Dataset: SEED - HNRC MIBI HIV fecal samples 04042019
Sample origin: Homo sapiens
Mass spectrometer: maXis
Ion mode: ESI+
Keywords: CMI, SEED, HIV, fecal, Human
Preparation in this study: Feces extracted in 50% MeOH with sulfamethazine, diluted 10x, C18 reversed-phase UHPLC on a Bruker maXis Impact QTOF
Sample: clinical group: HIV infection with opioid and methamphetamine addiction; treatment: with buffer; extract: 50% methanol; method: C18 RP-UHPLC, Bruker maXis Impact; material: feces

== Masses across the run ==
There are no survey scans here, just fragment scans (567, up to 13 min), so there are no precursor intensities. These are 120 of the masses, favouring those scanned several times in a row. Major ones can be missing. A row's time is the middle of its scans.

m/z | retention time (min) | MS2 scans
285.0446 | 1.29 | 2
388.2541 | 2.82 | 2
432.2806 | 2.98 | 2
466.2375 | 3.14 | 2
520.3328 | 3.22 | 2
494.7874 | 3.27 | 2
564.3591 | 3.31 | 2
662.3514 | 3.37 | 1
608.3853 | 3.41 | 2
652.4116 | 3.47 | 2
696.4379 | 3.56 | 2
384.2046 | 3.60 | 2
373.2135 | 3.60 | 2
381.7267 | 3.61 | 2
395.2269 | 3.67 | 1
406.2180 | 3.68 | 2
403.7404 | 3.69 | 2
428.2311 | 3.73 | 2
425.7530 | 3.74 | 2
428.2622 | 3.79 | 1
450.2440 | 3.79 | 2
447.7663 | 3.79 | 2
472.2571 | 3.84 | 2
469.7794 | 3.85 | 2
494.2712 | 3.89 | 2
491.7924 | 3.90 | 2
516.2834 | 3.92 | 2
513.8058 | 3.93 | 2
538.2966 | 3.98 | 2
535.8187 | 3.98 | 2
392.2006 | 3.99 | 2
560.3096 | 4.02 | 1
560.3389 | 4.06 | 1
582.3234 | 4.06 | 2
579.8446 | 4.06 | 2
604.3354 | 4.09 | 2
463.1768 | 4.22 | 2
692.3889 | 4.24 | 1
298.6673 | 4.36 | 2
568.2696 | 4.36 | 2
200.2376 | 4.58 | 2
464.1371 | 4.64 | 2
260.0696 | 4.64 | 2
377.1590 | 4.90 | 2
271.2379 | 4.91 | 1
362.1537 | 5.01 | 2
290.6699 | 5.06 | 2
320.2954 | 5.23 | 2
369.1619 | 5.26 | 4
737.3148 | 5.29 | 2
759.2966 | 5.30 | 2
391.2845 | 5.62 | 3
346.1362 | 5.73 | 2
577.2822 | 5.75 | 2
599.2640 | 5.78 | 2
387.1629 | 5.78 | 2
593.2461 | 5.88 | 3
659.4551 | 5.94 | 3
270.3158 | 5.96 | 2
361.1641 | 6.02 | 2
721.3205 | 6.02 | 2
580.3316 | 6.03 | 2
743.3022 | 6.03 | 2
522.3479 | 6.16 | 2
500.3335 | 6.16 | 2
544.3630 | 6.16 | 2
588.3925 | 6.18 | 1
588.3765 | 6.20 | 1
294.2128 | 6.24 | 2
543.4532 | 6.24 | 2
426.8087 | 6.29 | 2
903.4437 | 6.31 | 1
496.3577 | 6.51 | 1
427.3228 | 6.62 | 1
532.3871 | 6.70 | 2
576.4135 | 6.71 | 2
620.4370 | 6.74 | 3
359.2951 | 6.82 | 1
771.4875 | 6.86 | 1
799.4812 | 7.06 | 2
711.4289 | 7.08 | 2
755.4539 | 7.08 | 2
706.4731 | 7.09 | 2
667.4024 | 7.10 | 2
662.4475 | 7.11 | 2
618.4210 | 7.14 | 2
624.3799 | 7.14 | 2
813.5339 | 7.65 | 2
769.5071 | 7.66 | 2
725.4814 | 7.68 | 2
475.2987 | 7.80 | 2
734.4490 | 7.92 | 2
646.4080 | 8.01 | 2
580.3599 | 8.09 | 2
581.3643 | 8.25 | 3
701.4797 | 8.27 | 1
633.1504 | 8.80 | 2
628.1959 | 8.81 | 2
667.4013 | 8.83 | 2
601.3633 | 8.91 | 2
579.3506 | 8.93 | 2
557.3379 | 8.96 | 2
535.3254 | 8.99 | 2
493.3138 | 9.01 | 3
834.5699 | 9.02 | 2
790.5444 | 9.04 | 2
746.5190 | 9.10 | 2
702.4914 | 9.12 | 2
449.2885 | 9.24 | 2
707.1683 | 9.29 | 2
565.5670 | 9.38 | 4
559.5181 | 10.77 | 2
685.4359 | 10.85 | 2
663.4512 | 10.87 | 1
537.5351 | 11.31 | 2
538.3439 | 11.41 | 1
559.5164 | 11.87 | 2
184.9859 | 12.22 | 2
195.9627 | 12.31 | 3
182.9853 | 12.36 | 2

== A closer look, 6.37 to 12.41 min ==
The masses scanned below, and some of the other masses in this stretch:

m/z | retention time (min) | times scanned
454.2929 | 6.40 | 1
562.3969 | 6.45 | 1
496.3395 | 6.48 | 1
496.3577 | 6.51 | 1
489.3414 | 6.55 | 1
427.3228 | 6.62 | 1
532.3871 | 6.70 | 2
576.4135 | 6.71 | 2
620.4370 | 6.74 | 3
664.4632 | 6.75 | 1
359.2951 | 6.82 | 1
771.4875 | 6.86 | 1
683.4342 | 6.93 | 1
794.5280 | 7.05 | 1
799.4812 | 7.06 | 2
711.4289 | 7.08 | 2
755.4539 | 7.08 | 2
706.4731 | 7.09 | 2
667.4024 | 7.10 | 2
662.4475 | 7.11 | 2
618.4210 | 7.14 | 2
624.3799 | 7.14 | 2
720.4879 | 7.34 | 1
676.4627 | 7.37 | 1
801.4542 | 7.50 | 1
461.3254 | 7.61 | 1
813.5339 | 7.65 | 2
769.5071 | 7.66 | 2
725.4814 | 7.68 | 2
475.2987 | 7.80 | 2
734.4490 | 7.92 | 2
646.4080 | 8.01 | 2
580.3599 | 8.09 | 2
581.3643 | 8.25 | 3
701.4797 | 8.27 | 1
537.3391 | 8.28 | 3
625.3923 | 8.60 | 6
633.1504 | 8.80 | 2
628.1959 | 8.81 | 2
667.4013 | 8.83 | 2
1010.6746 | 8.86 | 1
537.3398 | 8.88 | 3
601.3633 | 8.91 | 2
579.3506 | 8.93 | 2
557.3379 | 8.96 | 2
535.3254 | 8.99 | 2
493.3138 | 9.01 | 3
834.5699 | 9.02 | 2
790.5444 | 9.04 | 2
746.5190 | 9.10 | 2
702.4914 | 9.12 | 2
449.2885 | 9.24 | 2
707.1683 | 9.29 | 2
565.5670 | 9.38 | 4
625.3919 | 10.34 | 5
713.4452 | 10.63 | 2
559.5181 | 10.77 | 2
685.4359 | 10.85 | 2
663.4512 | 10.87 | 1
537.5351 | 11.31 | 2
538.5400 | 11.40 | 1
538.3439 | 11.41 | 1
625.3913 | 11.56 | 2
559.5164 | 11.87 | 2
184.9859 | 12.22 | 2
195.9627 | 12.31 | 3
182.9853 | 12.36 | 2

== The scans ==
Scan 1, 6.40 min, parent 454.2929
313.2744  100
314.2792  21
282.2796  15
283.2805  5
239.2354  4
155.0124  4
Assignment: LPE 16:0, C21H44NO7P, [M+H]+; lysophosphatidylethanolamine by its class-specific fragments. Branching and the place of the chain on the backbone are not determined.
Assigned peaks:
  282.2796: C18H36NO+
  313.2744: C19H37O3+

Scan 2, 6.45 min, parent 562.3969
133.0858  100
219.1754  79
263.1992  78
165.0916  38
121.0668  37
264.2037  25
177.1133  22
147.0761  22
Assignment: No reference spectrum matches. No confident formula. Low-mass fragments fit 165.0916 C10H13O2+, 147.0761 C5H11N2O3+, 133.0858 C6H13O3+. Possible markers: 133.0858 (polyethylene glycol unit).

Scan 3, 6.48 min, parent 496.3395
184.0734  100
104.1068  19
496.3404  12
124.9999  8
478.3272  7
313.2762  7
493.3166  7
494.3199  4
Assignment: lysophosphatidylcholine; LPC 16:0; C24H50NO7P; [M+H]+. The spectrum gives chain length, not branching or attachment site.
Assigned peaks:
  104.1068: C5H14NO+
  124.9999: C2H6O4P+
  184.0734: C5H15NO4P+
  478.3272: C24H49NO6P+ loss of H2O
  496.3404: C24H51NO7P+ (precursor)

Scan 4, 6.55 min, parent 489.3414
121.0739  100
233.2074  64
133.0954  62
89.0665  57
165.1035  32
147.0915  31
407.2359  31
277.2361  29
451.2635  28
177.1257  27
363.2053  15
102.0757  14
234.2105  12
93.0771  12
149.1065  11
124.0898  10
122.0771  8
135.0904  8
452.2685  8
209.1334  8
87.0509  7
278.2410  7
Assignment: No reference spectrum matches. No confident formula. Low-mass fragments fit 149.1065 C9H13N2+, 147.0915 C9H11N2+.

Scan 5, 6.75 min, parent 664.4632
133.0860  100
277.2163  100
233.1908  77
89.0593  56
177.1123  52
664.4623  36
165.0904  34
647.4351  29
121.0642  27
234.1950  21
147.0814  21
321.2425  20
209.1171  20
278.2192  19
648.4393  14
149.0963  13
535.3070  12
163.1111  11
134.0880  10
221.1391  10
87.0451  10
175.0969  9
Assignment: Ion C34H66NO11+, likely [M+NH4]+ of C34H62O11; structure open. (p = 0.94).
Assigned peaks:
  89.0593: C4H9O2+
  121.0642: C8H9O+
  133.0860: C6H13O3+
  149.0963: C10H13O+
  163.1111: C11H15O+
  165.0904: C10H13O2+
  175.0969: C8H15O4+
  177.1123: C8H17O4+
  209.1171: C12H17O3+
  221.1391: C10H21O5+
  233.1908: C16H25O+
  277.2163: C18H29O2+
  321.2425: C20H33O3+
  647.4351: C34H63O11+ loss of NH3
  664.4623: C34H66NO11+ (precursor)
Chance of each structure for C34H62O11 [M+NH4]+:
  Oxtoxynol-10, CC(C)(C)CC(C)(C)c1ccc(OCCOCCOCCOCCOCCOCCOCCOCCOCCOCCO)cc1 (0.47)
  CCCCCCCCc1ccc(OCCOCCOCCOCCOCCOCCOCCOCCOCCOCCO)cc1 (0.09)
  CCCCCC(C)(C)c1ccc(OCCOCCOCCOCCOCCOCCOCCOCCOCCOCCO)cc1 (0.03)
  other (0.41)

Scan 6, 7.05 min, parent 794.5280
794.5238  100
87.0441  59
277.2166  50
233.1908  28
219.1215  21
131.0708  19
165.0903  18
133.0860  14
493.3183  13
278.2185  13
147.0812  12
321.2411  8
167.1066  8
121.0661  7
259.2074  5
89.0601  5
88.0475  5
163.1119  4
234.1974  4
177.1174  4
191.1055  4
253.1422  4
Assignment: Ion C40H76NO14+, likely [M+NH4]+ of C40H72O14; structure open. (p = 0.94).
Assigned peaks:
  87.0441: C4H7O2+
  89.0601: C4H9O2+
  131.0708: C6H11O3+
  133.0860: C6H13O3+
  147.0812: C10H11O+
  163.1119: C11H15O+
  165.0903: C10H13O2+
  167.1066: C10H15O2+
  233.1908: C16H25O+
  253.1422: C14H21O4+
  277.2166: C18H29O2+
  321.2411: C20H33O3+
  794.5238: C40H76NO14+ (precursor)
Chance of each structure for C40H72O14 [M+NH4]+:
  CCCCCCCCc1ccc(OCCOCCOCCOCCOCCOCCOCCOCCOCCOCCOCCOCCOC(C)=O)cc1 (0.28)
  CC(=O)OCCOCCOCCOCCOCCOCCOCCOCCOCCOCCOCCOCCOc1ccc(C(C)(C)CC(C)(C)C)cc1 (in silico) (0.08)
  other (0.64)

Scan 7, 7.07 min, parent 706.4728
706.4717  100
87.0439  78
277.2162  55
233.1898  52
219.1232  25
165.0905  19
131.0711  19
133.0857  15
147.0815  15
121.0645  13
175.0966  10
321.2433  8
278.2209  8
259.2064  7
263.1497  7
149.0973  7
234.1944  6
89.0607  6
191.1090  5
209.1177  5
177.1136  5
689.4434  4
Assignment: Ion C36H68NO12+, likely [M+NH4]+ of C36H64O12; structure open. (p = 0.98).
Assigned peaks:
  87.0439: C4H7O2+
  121.0645: C8H9O+
  131.0711: C6H11O3+
  133.0857: C6H13O3+
  165.0905: C10H13O2+
  175.0966: C8H15O4+
  209.1177: C12H17O3+
  219.1232: C10H19O5+
  233.1898: C16H25O+
  259.2064: C18H27O+
  263.1497: C12H23O6+
  277.2162: C18H29O2+
  321.2433: C20H33O3+
  706.4717: C36H68NO12+ (precursor)
Chance of each structure for C36H64O12 [M+NH4]+:
  CCCCCCCCc1ccc(OCCOCCOCCOCCOCCOCCOCCOCCOCCOCCOC(C)=O)cc1 (0.20)
  CC(=O)OCCOCCOCCOCCOCCOCCOCCOCCOCCOCCOc1ccc(C(C)(C)CC(C)(C)C)cc1 (in silico) (0.13)
  other (0.67)

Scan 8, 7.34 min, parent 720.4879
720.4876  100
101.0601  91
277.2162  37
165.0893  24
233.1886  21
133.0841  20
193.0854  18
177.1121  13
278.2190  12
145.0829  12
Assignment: Ion C37H70NO12+, likely [M+NH4]+ of C37H66O12; structure open. (p = 0.96).
Assigned peaks:
  101.0601: C5H9O2+
  177.1121: C8H17O4+
  193.0854: C11H13O3+
  277.2162: C18H29O2+
  720.4876: C37H70NO12+ (precursor)
Chance of each structure for C37H66O12 [M+NH4]+:
  CCCCCCCCc1ccc(OCCOCCOCCOCCOCCOCCOCCOCCOCCOCCOC(=O)CC)cc1 (in silico) (0.16)
  CCC(=O)OCCOCCOCCOCCOCCOCCOCCOCCOCCOCCOc1ccc(C(C)(C)CC(C)(C)C)cc1 (in silico) (0.06)
  CCCCCCCCc1ccc(OCCOCCOCCOCCOCCOCCOCCOCCOCCOCCC(=O)OCC)cc1 (0.05)
  other (0.73)

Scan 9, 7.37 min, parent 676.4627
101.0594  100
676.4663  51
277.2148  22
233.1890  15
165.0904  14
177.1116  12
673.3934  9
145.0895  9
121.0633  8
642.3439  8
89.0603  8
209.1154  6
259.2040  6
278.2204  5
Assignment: Ion C35H66NO11+, likely [M+NH4]+ of C35H62O11; structure open. (p = 0.96). Class: Benzene and substituted derivatives.
Assigned peaks:
  89.0603: C4H9O2+
  101.0594: C5H9O2+
  165.0904: C10H13O2+
  177.1116: C8H17O4+
  233.1890: C16H25O+
  277.2148: C18H29O2+
  676.4663: C35H66NO11+ (precursor)
Chance of each structure for C35H62O11 [M+NH4]+:
  CCC(=O)OCCOCCOCCOCCOCCOCCOCCOCCOCCOc1ccc(C(C)(C)CC(C)(C)C)cc1 (in silico) (0.11)
  other (0.89)

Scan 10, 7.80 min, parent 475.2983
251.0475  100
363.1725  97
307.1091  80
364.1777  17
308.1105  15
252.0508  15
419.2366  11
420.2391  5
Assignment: Ion C28H44O4P+, likely [M+H]+ of C28H43O4P; structure open. (p = 0.90). Class: Organic phosphoric acids and derivatives.
Assigned peaks:
  251.0475: C12H12O4P+
  307.1091: C16H20O4P+
  363.1725: C20H28O4P+

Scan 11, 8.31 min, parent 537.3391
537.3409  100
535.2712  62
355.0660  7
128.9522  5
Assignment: The ion is C28H50NaO8+. Another ion of the same compound would help confirm this.

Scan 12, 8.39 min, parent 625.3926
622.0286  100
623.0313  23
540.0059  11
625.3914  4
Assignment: Tentative composition C34H57O10+. The call may need more than this one scan. Some main peaks are unassigned, so the spectrum may be mixed.

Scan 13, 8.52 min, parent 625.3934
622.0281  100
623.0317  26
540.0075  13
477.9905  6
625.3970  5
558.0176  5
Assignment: Tentative composition C34H57O10+. The call may need more than this one scan. Some main peaks are unassigned, so the spectrum may be mixed.

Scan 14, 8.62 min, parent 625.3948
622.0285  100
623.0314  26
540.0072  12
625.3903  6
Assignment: Tentative composition C34H57O10+. The call may need more than this one scan. Some main peaks are unassigned, so the spectrum may be mixed.

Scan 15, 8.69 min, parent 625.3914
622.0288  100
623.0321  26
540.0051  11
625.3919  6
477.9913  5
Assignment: Tentative composition C34H57O10+. The call may need more than this one scan. Some main peaks are unassigned, so the spectrum may be mixed.

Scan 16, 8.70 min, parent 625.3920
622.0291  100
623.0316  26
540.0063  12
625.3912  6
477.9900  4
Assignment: Tentative composition C34H57O10+. The call may need more than this one scan. Some main peaks are unassigned, so the spectrum may be mixed.

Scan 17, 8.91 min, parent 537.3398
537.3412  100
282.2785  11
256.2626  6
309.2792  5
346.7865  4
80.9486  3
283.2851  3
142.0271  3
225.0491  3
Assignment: The ion is C28H50NaO8+. Another ion of the same compound would help confirm this.

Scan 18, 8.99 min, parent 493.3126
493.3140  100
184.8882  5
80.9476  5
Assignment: Tentative composition C26H46NaO7+. Another ion of the same compound would help confirm this.

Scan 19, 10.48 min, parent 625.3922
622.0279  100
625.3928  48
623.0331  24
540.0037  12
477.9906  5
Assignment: The ion is C32H58NaO10+. Another ion of the same compound would help confirm this. Some main peaks are unassigned, so the spectrum may be mixed.

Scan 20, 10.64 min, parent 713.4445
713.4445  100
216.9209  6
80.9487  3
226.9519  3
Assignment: Tentative composition C36H66NaO12+. Another ion of the same compound would help confirm this.

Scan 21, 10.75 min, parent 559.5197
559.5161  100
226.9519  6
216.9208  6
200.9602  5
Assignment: Likely inorganic or metal-containing ion. This scan alone may not settle the call. (p = 0.77)

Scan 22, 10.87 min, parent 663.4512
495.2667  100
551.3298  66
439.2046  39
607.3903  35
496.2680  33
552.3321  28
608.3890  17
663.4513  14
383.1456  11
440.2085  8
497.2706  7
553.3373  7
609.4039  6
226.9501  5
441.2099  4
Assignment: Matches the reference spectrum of Tris(2,4-di-tert-butylphenyl)phosphate. Formula C42H63O4P, ion [M+H]+, structure CC(C)(C)c1ccc(OP(=O)(Oc2ccc(C(C)(C)C)cc2C(C)(C)C)Oc2ccc(C(C)(C)C)cc2C(C)(C)C)c(C(C)(C)C)c1. Class: Organic acids and derivatives > Organic phosphoric acids and derivatives.
Assigned peaks:
  439.2046: C26H32O4P+
  495.2667: C30H40O4P+
  551.3298: C34H48O4P+
  607.3903: C38H56O4P+ loss of C4H8
  609.4039: C38H58O4P+ loss of C4H6
  663.4513: C42H64O4P+ (precursor)

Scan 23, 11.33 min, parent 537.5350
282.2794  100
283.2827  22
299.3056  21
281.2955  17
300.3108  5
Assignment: [M+H]+ of C34H68N2O2; a weak lead is N-[2-(hexadecanoylamino)ethyl]hexadecanamide, CCCCCCCCCCCCCCCC(=O)NCCNC(=O)CCCCCCCCCCCCCCC or something close to it. (p = 0.68). Class: Fatty Acyls.
Assigned peaks:
  281.2955: C18H37N2+
  282.2794: C18H36NO+
  299.3056: C18H39N2O+

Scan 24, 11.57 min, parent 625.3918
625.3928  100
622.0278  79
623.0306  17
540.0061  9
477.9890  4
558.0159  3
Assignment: Tentative composition C32H58NaO10+. Another ion of the same compound would help confirm this.

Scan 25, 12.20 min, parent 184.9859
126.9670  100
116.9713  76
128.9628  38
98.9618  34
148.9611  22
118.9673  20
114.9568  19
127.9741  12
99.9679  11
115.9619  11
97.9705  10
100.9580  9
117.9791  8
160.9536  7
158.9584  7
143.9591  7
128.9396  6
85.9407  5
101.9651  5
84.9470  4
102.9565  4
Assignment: Likely inorganic or metal-containing ion. (p = 0.80)

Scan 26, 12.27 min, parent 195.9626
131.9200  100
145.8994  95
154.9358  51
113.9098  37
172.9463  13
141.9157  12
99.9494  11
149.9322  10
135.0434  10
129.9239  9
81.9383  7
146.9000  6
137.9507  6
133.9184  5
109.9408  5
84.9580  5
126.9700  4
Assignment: Likely inorganic or metal-containing ion. (p = 0.80)

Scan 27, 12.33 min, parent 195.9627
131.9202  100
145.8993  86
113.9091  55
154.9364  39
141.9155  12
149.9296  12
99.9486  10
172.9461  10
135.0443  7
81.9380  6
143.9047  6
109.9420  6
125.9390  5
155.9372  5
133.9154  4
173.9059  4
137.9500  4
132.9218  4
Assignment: Likely inorganic or metal-containing ion. (p = 0.80)

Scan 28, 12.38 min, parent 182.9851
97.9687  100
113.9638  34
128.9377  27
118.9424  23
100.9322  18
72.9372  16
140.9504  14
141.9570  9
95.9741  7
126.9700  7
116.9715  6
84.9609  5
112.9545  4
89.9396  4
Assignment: Likely inorganic or metal-containing ion. (p = 0.80)

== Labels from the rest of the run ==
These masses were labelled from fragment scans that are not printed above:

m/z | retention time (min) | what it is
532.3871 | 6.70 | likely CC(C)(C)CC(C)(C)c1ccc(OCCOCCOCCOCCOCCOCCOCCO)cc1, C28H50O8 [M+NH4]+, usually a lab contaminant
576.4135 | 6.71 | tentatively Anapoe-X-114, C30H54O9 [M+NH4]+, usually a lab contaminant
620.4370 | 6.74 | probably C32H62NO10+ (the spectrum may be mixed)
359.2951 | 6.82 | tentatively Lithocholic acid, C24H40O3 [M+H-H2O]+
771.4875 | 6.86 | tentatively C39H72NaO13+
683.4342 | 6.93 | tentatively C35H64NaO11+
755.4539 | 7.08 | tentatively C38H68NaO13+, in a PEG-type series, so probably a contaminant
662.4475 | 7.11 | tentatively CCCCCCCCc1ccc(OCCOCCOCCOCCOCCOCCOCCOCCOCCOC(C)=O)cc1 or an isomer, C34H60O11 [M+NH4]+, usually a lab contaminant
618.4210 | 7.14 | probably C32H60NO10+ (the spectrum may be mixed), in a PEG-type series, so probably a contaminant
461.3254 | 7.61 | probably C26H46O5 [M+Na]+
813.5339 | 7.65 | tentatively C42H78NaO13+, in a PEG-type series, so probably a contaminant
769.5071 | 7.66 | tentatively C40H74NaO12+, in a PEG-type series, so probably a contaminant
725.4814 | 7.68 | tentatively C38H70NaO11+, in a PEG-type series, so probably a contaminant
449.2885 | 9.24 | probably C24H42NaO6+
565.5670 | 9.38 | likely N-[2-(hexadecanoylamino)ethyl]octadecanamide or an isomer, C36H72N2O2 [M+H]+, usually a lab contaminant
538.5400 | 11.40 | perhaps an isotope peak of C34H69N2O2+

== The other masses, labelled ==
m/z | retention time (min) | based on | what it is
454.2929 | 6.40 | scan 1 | LPE 16:0, C21H44NO7P [M+H]+
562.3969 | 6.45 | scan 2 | no label
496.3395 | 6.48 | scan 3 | LPC 16:0, C24H50NO7P [M+H]+
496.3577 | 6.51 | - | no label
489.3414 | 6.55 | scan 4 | no label
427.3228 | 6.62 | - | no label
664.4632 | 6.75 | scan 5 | probably C34H62O11 [M+NH4]+
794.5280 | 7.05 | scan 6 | probably C40H72O14 [M+NH4]+, in a PEG-type series, so probably a contaminant
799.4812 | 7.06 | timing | probably [M+Na]+ of the molecule that gives 794.5280 (C40H72O14), in a PEG-type series, so probably a contaminant
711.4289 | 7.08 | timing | probably [M+Na]+ of the molecule that gives 706.4731 (C36H64O12), in a PEG-type series, so probably a contaminant
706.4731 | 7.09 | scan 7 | probably C36H64O12 [M+NH4]+, in a PEG-type series, so probably a contaminant
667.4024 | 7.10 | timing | probably [M+Na]+ of the molecule that gives 662.4475 (C34H60O11), usually a lab contaminant
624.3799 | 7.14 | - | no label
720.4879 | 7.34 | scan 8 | probably C37H66O12 [M+NH4]+
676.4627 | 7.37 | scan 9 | probably C35H62O11 [M+NH4]+
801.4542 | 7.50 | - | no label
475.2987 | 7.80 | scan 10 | probably C28H43O4P [M+H]+
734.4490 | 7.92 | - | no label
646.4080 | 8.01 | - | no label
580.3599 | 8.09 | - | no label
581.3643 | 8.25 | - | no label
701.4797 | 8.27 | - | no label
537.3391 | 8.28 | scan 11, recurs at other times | probably C28H50NaO8+ (perhaps background, or a peak's tail)
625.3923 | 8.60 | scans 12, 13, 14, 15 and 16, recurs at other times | tentatively C34H57O10+ (the spectrum may be mixed) (perhaps background, or a peak's tail)
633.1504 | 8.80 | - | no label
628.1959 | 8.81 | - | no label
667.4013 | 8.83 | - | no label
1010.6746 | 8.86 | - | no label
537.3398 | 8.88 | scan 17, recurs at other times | probably C28H50NaO8+ (perhaps background, or a peak's tail)
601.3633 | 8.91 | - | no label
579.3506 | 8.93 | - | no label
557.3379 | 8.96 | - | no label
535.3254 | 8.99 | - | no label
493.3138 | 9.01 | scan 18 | tentatively C26H46NaO7+
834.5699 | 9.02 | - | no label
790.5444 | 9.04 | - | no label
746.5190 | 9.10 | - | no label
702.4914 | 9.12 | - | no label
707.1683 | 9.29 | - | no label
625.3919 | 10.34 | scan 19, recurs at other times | probably C32H58NaO10+ (the spectrum may be mixed) (perhaps background, or a peak's tail)
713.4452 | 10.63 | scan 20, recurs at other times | tentatively C36H66NaO12+ (perhaps background, or a peak's tail)
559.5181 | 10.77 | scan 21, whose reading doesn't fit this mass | no label
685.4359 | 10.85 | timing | probably [M+Na]+ of the molecule that gives 663.4512 (putatively Tris(2,4-di-tert-butylphenyl)phosphate), usually a lab contaminant
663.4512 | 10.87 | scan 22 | putatively Tris(2,4-di-tert-butylphenyl)phosphate, C42H63O4P [M+H]+, usually a lab contaminant
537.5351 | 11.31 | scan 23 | tentatively N-[2-(hexadecanoylamino)ethyl]hexadecanamide or an isomer, C34H68N2O2 [M+H]+, usually a lab contaminant
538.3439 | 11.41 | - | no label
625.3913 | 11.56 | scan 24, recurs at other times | tentatively C32H58NaO10+ (perhaps background, or a peak's tail)
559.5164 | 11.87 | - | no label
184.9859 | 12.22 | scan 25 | probably an inorganic or metal-containing ion
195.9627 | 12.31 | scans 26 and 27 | probably an inorganic or metal-containing ion
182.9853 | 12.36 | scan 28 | probably an inorganic or metal-containing ion

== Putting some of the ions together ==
- At 7.05 min, 2 masses probably come from one molecule, C40H72O14, in a PEG-type series, so probably a contaminant: 794.5280 [M+NH4]+ and 799.4812 [M+Na]+.
- At 7.09 min, 2 masses probably come from one molecule, C36H64O12, in a PEG-type series, so probably a contaminant: 706.4731 [M+NH4]+ and 711.4289 [M+Na]+.
- At 7.11 min, 2 masses probably come from one molecule, tentatively CCCCCCCCc1ccc(OCCOCCOCCOCCOCCOCCOCCOCCOCCOC(C)=O)cc1 or an isomer (C34H60O11), usually a lab contaminant: 662.4475 [M+NH4]+ and 667.4024 [M+Na]+.
- At 10.87 min, 2 masses probably come from one molecule, putatively Tris(2,4-di-tert-butylphenyl)phosphate (C42H63O4P), usually a lab contaminant: 663.4512 [M+H]+ and 685.4359 [M+Na]+.